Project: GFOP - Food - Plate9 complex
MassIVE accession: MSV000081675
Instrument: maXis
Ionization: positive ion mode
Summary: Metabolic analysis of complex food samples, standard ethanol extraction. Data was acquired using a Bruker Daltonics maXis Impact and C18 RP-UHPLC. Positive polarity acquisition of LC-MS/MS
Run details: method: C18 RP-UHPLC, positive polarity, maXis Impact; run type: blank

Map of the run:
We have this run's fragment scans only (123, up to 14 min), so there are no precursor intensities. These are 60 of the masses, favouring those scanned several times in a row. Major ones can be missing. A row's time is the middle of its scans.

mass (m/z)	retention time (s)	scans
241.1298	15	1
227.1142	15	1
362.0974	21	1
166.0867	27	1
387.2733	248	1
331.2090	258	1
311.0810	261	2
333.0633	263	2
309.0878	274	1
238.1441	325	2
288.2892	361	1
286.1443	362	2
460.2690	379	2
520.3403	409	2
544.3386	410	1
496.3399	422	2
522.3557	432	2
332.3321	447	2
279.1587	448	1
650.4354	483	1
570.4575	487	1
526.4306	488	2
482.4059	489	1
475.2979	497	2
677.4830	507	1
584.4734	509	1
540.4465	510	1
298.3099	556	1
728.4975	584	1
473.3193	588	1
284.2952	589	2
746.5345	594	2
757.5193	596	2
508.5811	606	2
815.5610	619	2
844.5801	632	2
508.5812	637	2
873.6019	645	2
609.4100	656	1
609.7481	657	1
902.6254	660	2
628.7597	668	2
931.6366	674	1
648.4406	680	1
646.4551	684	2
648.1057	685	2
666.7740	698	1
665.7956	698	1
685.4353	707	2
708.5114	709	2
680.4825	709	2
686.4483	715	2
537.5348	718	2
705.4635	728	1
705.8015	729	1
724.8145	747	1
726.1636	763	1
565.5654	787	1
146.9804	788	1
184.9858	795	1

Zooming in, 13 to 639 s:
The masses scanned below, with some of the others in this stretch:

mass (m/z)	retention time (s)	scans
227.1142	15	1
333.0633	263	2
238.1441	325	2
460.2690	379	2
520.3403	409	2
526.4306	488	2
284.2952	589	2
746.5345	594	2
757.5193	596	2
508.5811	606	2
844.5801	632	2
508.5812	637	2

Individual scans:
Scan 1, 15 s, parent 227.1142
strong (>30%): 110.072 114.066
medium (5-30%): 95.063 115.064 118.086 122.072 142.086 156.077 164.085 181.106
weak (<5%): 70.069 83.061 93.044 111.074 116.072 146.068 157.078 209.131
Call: [M+H]+ of C9H14N4O3, probably Carnosine, NCCC(=O)NC(Cc1cnc[nH]1)C(=O)O.
Possible structures for C9H14N4O3 [M+H]+ (probability):
  Carnosine, NCCC(=O)NC(Cc1cnc[nH]1)C(=O)O, p=0.87
  other, p=0.13
Peaks:
  156.077 = C6H10N3O2+ (*NC(Cc1cnc[nH]1)C(=O)O)
  142.086 = C7H12NO2+ (loss of C2H3N3O)
  122.072 = C6H8N3+
  118.086 = C5H12NO2+
  114.066 = C4H8N3O+
  110.072 = C5H8N3+ histidine immonium

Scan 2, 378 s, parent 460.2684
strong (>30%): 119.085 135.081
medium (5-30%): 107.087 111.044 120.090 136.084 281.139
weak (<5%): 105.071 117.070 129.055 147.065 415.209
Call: Small ions: 135.081 C9H11O+, 119.085 C9H11+. No confident formula. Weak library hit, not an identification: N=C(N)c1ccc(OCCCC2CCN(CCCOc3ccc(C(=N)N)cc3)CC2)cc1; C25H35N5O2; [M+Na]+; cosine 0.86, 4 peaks.

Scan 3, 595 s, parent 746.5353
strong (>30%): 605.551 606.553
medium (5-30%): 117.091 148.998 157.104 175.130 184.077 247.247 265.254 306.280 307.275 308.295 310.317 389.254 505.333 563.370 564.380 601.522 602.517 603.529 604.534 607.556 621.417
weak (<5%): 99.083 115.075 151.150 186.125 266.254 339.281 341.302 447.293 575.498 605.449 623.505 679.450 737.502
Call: A weak lead: PC 32:2;O, C40H76NO9P, [M+H]+. This spectrum alone may not be enough to confirm it.
Peaks:
  623.505 = C34H72O7P+
  605.551 = C39H73O4+
  604.534 = C38H70NO4+
  602.517 = C38H68NO4+
  601.522 = C39H69O4+
  308.295 = C20H38NO+
  306.280 = C20H36NO+
  265.254 = C18H33O+
  184.077 = C12H10NO+
  117.091 = C6H13O2+
  115.075 = C6H11O2+

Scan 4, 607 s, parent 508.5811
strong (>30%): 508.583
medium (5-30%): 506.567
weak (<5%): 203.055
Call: Tentative composition C35H74N+. This scan alone may not settle the call.

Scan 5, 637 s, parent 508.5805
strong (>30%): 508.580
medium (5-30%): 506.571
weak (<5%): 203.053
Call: Tentative composition C35H74N+. This scan alone may not settle the call.

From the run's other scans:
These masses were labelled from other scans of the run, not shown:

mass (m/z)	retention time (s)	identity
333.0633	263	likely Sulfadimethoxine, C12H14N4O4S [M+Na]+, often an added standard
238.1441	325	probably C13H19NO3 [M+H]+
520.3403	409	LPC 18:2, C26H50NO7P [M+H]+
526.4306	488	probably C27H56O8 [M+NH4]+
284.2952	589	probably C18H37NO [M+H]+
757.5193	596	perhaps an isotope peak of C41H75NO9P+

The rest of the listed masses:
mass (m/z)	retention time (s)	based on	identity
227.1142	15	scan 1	likely Carnosine, C9H14N4O3 [M+H]+
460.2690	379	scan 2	not assigned
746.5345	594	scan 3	tentatively PC 32:2;O, C40H76NO9P [M+H]+
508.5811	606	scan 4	tentatively C35H74N+
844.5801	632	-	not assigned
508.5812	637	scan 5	tentatively C35H74N+